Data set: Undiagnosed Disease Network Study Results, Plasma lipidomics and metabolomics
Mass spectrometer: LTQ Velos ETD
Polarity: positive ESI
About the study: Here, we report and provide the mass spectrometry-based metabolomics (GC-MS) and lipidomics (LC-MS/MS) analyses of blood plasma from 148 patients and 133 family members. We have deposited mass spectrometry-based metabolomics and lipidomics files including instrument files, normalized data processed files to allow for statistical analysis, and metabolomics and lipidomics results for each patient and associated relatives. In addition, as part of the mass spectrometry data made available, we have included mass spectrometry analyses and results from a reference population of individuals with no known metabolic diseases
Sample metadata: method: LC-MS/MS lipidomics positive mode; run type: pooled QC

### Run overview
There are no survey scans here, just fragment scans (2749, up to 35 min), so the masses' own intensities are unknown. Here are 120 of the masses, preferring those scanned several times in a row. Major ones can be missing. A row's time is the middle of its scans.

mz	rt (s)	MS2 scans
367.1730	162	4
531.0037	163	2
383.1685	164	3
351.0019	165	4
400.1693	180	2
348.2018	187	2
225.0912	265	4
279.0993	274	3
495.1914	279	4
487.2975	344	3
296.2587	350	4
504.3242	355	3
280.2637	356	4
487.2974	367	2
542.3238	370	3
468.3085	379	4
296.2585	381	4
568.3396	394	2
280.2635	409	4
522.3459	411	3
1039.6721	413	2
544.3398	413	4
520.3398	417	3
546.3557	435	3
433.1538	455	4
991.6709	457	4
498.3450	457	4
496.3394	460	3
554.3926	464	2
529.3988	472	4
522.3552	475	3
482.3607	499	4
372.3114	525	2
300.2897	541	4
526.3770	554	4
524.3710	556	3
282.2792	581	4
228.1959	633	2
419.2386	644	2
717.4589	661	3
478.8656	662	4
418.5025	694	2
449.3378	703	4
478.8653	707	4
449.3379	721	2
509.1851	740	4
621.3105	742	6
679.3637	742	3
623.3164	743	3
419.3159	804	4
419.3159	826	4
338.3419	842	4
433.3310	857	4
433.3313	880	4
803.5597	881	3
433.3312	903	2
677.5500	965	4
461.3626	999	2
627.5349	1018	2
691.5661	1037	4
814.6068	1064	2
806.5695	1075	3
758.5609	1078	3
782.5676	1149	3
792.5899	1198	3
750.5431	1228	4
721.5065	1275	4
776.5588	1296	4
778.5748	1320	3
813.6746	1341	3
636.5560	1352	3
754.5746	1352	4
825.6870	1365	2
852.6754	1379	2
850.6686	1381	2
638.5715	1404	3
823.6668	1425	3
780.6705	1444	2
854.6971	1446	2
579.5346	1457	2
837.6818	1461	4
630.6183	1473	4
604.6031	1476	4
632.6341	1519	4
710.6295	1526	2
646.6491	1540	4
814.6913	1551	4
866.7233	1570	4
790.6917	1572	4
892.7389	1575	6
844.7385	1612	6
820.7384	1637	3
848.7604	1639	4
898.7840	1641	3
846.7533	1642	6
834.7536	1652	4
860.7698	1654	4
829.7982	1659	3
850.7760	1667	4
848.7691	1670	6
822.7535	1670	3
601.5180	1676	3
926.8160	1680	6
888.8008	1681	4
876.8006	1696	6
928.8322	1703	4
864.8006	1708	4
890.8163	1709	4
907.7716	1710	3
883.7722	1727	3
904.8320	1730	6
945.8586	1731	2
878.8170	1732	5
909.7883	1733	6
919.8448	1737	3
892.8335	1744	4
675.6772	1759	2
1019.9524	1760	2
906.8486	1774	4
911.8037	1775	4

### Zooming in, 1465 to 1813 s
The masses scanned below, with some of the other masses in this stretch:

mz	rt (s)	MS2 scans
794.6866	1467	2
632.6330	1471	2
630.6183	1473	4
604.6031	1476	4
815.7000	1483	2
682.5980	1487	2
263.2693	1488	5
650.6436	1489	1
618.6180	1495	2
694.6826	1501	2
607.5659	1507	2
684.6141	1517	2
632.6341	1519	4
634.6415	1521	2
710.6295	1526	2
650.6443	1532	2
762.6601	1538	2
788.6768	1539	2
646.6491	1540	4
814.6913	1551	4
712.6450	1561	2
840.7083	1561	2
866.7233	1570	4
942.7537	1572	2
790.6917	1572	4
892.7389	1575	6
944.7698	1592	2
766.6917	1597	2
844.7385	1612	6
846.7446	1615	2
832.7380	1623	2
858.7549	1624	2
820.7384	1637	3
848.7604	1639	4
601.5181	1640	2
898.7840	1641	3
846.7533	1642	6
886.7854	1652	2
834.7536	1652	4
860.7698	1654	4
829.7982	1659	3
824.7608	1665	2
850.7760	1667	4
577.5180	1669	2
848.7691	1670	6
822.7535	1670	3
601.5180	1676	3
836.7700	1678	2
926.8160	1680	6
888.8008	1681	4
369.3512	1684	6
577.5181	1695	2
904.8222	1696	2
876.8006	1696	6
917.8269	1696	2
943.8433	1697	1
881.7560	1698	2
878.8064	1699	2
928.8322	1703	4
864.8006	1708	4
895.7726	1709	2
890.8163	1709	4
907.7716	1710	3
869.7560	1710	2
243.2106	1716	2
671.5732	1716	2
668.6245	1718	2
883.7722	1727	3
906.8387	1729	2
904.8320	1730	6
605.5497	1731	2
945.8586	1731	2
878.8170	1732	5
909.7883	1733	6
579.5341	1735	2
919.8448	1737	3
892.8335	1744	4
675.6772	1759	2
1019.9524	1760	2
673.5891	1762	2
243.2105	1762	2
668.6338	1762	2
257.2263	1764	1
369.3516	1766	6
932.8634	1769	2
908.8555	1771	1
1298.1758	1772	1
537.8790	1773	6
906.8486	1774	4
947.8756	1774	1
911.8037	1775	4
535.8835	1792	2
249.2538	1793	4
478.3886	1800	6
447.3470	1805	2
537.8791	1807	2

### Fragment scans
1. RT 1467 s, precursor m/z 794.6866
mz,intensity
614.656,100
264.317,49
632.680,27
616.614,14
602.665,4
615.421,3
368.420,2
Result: The ion is C48H92NO7+. This scan alone may not settle the call.

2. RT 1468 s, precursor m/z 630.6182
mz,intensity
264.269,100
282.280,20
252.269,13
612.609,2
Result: Tentatively the lipid Cer 42:2;O2 (C42H81NO3, [M+H-H2O]+). Confidence 0.67.
Fragment ions:
- 252.269: C17H34N+
- 264.269: C18H34N+
- 282.280: C18H36NO+

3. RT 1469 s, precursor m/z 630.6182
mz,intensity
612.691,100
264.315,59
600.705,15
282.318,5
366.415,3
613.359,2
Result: Ion formula probably C42H80NO2+. This scan alone may not settle the call. Much of the strong signal is not assigned to this ion.

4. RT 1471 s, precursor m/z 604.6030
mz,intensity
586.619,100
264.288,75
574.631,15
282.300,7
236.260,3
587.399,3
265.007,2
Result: Likely inorganic or metal-containing ion. Confidence 0.80.

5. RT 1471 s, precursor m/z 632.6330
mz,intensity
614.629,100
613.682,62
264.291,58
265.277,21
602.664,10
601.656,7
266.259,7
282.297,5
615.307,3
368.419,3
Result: The ion is C42H82NO2+. This scan alone may not settle the call.

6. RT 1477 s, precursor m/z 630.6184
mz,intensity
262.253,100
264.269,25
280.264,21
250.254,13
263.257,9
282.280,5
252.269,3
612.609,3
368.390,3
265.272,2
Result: Tentatively the lipid Cer 42:2;O2 (C42H81NO3, [M+H-H2O]+). Confidence 0.65.
Fragment ions:
- 250.254: C17H32N+
- 262.253: C18H32N+
- 264.269: C18H34N+
- 280.264: C18H34NO+
- 282.280: C18H36NO+

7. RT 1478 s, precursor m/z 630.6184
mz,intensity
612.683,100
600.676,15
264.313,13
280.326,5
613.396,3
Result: The ion is C42H80NO2+. This scan alone may not settle the call. Much of the strong signal is not assigned to this ion.

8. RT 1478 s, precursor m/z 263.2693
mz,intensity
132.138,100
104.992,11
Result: Ion formula probably C14H35N2O2+. Confidence 0.74.
Fragment ions:
- 132.138: C7H18NO+

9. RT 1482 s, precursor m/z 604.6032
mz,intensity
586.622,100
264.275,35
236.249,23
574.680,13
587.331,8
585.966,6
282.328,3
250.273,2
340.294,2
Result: The ion is C40H78NO2+. This scan alone may not settle the call. Much of the strong signal is not assigned to this ion.

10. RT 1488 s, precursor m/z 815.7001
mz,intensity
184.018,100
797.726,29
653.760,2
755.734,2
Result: Ion formula probably C47H96N2O6P+.

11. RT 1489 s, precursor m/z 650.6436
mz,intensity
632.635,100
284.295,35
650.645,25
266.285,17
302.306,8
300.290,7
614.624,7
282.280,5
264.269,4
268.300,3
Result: The ion is C42H84NO3+. Confidence 1.00. Class: Sphingolipids.
Fragment ions:
- 264.269: C18H34N+
- 266.285: C18H36N+
- 282.280: C18H36NO+
- 284.295: C18H38NO+
- 300.290: C18H38NO2+
- 302.306: C18H40NO2+
- 614.624: C42H80NO+ (2 H2O lost)
- 632.635: C42H82NO2+ (H2O lost)
- 650.645: precursor

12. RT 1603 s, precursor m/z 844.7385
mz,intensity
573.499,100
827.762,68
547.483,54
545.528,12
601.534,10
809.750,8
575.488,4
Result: The ion is C53H98NO6+. Confidence 0.96. Class: Glycerolipids.
Fragment ions:
- 545.528: C37H69O2+

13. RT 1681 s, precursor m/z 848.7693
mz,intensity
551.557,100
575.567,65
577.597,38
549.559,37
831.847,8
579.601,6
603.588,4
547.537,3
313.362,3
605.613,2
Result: The ion is C53H102NO6+. This scan alone may not settle the call.

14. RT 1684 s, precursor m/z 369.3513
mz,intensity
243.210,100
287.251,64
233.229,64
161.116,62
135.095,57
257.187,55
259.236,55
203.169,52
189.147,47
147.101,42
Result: Ion formula probably C27H45+. Much of the strong signal is not assigned to this ion.

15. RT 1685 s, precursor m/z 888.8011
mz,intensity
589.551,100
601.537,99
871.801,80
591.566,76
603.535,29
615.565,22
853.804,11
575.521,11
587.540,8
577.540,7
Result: Ion formula probably C56H106NO6+.

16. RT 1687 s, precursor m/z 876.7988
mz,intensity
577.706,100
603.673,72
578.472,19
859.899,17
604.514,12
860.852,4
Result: Ion formula probably C55H106NO6+. This scan alone may not settle the call.

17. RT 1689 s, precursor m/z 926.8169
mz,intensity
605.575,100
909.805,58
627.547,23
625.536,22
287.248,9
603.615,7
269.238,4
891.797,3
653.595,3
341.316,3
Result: Ion formula probably C59H108NO6+.

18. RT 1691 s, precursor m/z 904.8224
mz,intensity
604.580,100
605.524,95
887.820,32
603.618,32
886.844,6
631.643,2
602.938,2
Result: Ion formula probably C57H108NO6+. The selected precursor is its M+2 isotope peak.

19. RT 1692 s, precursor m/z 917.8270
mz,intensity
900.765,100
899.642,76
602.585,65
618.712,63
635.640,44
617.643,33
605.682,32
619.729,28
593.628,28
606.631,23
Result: Ion formula probably C57H109N2O6+. This ion alone may not settle the call.

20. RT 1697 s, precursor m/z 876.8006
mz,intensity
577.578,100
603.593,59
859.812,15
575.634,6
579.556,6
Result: The ion is C55H106NO6+. Confidence 0.97. Class: Glycerolipids. This scan alone may not settle the call.

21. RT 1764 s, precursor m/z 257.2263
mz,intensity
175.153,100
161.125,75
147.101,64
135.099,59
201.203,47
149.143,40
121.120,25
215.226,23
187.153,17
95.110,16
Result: The ion is C19H29+. This scan alone may not settle the call. Much of the strong signal is not assigned to this ion.

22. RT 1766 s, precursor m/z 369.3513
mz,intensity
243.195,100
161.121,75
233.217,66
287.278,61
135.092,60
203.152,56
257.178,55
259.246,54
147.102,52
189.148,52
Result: The ion is C27H45+. This scan alone may not settle the call. Much of the strong signal is not assigned to this ion.

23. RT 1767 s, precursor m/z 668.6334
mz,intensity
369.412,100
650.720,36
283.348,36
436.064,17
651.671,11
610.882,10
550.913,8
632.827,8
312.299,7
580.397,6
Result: The ion is C45H82NO2+. This scan alone may not settle the call.

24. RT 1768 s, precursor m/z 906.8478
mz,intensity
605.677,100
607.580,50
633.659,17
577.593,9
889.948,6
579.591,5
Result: Ion formula probably C57H112NO6+. This scan alone may not settle the call.

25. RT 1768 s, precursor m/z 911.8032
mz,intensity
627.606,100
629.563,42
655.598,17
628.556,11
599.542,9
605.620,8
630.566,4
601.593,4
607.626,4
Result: Ion C57H108NaO6+, likely [M+Na]+ of C57H108O6; structure open. Confidence 0.81. Class: Glycerolipids. This scan alone may not settle the call.
Fragment ions:
- 599.542: C40H71O3+
- 601.593: C41H77O2+
- 655.598: C42H80NaO3+

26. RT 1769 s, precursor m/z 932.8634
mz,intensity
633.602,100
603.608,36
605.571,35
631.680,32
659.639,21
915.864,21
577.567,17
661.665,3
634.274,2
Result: Ion formula probably C59H114NO6+. This scan alone may not settle the call.

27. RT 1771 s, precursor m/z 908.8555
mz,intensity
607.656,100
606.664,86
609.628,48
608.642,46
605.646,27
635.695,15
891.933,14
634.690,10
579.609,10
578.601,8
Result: Ion formula probably C57H112NO6+. The selected precursor is its M+2 isotope peak.

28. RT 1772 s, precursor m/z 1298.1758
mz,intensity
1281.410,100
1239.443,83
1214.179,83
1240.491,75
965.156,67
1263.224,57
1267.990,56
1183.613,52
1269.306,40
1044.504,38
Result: Ion formula probably C90H153O4+. This ion alone may not settle the call.

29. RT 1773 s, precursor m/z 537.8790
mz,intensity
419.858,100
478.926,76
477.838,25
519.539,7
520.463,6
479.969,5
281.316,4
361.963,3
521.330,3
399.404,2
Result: Likely inorganic or metal-containing ion. This scan alone may not settle the call. Confidence 0.78.

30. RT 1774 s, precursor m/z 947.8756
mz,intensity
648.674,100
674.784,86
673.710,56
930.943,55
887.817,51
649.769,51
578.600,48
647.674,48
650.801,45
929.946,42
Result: Ion formula probably C59H115N2O6+. This scan alone may not settle the call.

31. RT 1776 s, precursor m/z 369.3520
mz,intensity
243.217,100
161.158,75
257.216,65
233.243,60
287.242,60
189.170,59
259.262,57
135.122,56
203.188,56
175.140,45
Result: The ion is C27H45+. This scan alone may not settle the call. Much of the strong signal is not assigned to this ion.

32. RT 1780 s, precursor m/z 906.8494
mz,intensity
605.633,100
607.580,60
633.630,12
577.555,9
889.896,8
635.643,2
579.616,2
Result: Appears at about the same time as scan 25, and together they fit one molecule, C57H108O6, as [M+Na]+ there and [M+NH4]+ here. So this ion is probably C57H112NO6+.

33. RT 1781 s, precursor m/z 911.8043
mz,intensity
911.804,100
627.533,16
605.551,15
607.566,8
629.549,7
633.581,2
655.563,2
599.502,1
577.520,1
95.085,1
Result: Ion C57H108NaO6+, likely [M+Na]+ of C57H108O6; structure open. Confidence 0.86. Class: Glycerolipids.
Fragment ions:
- 95.085: C7H11+
- 577.520: C37H69O4+
- 599.502: C37H68NaO4+
- 627.533: C39H72NaO4+
- 655.563: C41H76NaO4+
- 911.804: precursor

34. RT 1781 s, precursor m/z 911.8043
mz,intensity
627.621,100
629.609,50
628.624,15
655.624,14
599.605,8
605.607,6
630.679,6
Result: The ion is C57H108NaO6+. This scan alone may not settle the call.

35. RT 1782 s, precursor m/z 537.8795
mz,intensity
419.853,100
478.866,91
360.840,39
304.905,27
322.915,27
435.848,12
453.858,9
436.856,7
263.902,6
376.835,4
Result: Likely inorganic or metal-containing ion. Confidence 0.80.

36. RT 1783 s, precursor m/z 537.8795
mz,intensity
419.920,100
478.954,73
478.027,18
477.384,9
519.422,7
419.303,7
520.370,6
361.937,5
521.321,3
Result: Likely inorganic or metal-containing ion. Confidence 0.80.

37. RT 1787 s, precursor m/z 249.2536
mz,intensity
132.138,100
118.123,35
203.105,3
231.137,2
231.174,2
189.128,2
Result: Low-mass fragments fit 132.138 C7H18NO+, 118.123 C6H16NO+. No formula scored well. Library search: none.

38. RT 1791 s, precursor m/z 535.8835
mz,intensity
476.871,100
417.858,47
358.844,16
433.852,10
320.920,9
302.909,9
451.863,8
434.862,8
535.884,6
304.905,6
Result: Likely inorganic or metal-containing ion. Confidence 0.80.

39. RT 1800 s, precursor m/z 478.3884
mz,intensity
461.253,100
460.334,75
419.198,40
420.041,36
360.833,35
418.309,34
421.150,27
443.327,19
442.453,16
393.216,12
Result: Ion formula probably C29H52NO4+. This scan alone may not settle the call. Much of the strong signal is not assigned to this ion.

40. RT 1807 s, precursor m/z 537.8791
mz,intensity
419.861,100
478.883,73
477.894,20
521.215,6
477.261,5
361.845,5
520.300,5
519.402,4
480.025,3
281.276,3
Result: Likely inorganic or metal-containing ion. This scan alone may not settle the call. Confidence 0.78.

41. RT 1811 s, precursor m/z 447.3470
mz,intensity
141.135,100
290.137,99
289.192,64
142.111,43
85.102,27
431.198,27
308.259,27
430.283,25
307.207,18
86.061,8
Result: Ion formula probably C28H47O4+. This scan alone may not settle the call. Much of the strong signal is not assigned to this ion.

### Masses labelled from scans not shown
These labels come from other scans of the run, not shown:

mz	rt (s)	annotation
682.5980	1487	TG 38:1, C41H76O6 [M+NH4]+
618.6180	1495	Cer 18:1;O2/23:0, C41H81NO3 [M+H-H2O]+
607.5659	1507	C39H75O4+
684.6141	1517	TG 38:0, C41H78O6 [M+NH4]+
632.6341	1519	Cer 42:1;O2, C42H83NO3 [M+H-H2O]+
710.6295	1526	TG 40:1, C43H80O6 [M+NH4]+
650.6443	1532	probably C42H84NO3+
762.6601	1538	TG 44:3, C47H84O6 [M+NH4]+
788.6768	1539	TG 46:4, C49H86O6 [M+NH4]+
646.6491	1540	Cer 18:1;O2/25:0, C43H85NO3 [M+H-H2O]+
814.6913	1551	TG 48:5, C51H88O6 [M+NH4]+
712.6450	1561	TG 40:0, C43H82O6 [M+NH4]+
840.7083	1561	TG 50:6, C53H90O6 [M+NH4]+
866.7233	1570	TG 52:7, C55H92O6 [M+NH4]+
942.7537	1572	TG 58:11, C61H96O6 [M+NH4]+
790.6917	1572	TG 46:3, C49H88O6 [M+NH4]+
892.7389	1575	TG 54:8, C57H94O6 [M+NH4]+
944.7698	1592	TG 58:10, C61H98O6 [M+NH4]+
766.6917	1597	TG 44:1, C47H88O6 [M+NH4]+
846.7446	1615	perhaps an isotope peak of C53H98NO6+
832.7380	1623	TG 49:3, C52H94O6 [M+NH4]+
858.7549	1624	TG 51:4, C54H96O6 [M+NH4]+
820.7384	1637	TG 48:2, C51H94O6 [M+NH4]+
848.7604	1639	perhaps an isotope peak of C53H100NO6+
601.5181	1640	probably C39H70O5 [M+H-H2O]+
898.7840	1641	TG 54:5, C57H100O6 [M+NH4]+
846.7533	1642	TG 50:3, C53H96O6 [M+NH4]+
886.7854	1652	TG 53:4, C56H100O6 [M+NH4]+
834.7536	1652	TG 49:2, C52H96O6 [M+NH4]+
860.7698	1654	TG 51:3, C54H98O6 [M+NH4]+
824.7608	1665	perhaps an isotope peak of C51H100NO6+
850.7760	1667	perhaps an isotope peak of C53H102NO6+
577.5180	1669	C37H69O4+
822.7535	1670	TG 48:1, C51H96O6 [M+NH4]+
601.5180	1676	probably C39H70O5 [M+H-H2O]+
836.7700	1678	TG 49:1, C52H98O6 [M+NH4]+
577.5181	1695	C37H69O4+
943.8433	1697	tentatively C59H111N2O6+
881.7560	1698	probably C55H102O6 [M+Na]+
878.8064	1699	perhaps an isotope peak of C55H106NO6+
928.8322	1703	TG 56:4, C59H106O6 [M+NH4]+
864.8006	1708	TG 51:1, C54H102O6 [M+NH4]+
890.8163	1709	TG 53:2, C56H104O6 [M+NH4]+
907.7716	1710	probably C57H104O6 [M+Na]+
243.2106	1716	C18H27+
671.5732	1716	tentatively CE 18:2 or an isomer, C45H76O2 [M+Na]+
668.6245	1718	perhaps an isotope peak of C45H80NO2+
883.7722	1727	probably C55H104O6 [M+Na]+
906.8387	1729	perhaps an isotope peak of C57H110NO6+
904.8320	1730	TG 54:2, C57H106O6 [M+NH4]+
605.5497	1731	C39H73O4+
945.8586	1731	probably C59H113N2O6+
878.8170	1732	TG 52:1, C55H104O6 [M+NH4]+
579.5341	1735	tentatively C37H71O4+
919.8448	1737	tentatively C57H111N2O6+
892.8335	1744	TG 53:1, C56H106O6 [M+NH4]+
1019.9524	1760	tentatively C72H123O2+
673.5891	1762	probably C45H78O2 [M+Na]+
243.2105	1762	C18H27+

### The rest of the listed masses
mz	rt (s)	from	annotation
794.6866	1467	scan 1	probably C48H92NO7+
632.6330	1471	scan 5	probably C42H82NO2+
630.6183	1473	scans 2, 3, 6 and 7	tentatively Cer 42:2;O2, C42H81NO3 [M+H-H2O]+
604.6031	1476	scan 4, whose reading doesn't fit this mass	unknown
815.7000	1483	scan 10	tentatively C47H96N2O6P+
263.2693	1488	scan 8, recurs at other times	tentatively C14H35N2O2+ (perhaps background, or a peak's tail)
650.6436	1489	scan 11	C42H84NO3+
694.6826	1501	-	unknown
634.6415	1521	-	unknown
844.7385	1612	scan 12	C53H98NO6+
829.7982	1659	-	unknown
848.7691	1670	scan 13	probably C53H102NO6+
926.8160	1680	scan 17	tentatively C59H108NO6+
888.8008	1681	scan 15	tentatively C56H106NO6+
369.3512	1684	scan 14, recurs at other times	tentatively C27H45+ (the spectrum may be mixed) (perhaps background, or a peak's tail)
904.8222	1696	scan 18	perhaps an isotope peak of C57H108NO6+
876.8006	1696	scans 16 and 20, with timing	probably [M+NH4]+ of the molecule that gives 881.7560 (C55H102O6)
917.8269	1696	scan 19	tentatively C57H109N2O6+
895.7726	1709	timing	probably [M+Na]+ of the molecule that gives 890.8163 (TG 53:2)
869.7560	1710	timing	probably [M+Na]+ of the molecule that gives 864.8006 (TG 51:1)
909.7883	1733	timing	probably [M+Na]+ of the molecule that gives 904.8320 (TG 54:2)
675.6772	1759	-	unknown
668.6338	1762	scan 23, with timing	probably [M+NH4]+ of the molecule that gives 673.5891 (C45H78O2)
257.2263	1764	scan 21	probably C19H29+ (the spectrum may be mixed)
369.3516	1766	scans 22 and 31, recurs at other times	probably C27H45+ (the spectrum may be mixed) (perhaps background, or a peak's tail)
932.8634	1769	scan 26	tentatively C59H114NO6+
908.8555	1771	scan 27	perhaps an isotope peak of C57H112NO6+
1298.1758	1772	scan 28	tentatively C90H153O4+
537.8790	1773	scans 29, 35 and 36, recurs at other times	probably an inorganic or metal-containing ion (perhaps background, or a peak's tail)
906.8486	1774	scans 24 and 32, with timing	probably [M+NH4]+ of the molecule that gives 911.8037 (C57H108O6)
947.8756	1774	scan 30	tentatively C59H115N2O6+
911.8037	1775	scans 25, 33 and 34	probably C57H108O6 [M+Na]+
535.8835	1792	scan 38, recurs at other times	probably an inorganic or metal-containing ion (perhaps background, or a peak's tail)
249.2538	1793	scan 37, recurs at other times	unknown (perhaps background, or a peak's tail)
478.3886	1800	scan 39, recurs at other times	tentatively C29H52NO4+ (the spectrum may be mixed) (perhaps background, or a peak's tail)
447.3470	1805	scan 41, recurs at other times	tentatively C28H47O4+ (the spectrum may be mixed) (perhaps background, or a peak's tail)
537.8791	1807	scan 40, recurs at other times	probably an inorganic or metal-containing ion (perhaps background, or a peak's tail)

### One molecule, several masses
- At 1698 s, 2 masses probably come from one molecule, C55H102O6: 881.7560 [M+Na]+ and 876.8006 [M+NH4]+.
- At 1708 s, 2 masses probably come from one molecule, TG 51:1 (C54H102O6): 864.8006 [M+NH4]+ and 869.7560 [M+Na]+.
- At 1709 s, 2 masses probably come from one molecule, TG 53:2 (C56H104O6): 890.8163 [M+NH4]+ and 895.7726 [M+Na]+.
- At 1730 s, 2 masses probably come from one molecule, TG 54:2 (C57H106O6): 904.8320 [M+NH4]+ and 909.7883 [M+Na]+.
- At 1762 s, 2 masses probably come from one molecule, C45H78O2: 673.5891 [M+Na]+ and 668.6338 [M+NH4]+.
- At 1775 s, 2 masses probably come from one molecule, C57H108O6: 911.8037 [M+Na]+ and 906.8486 [M+NH4]+.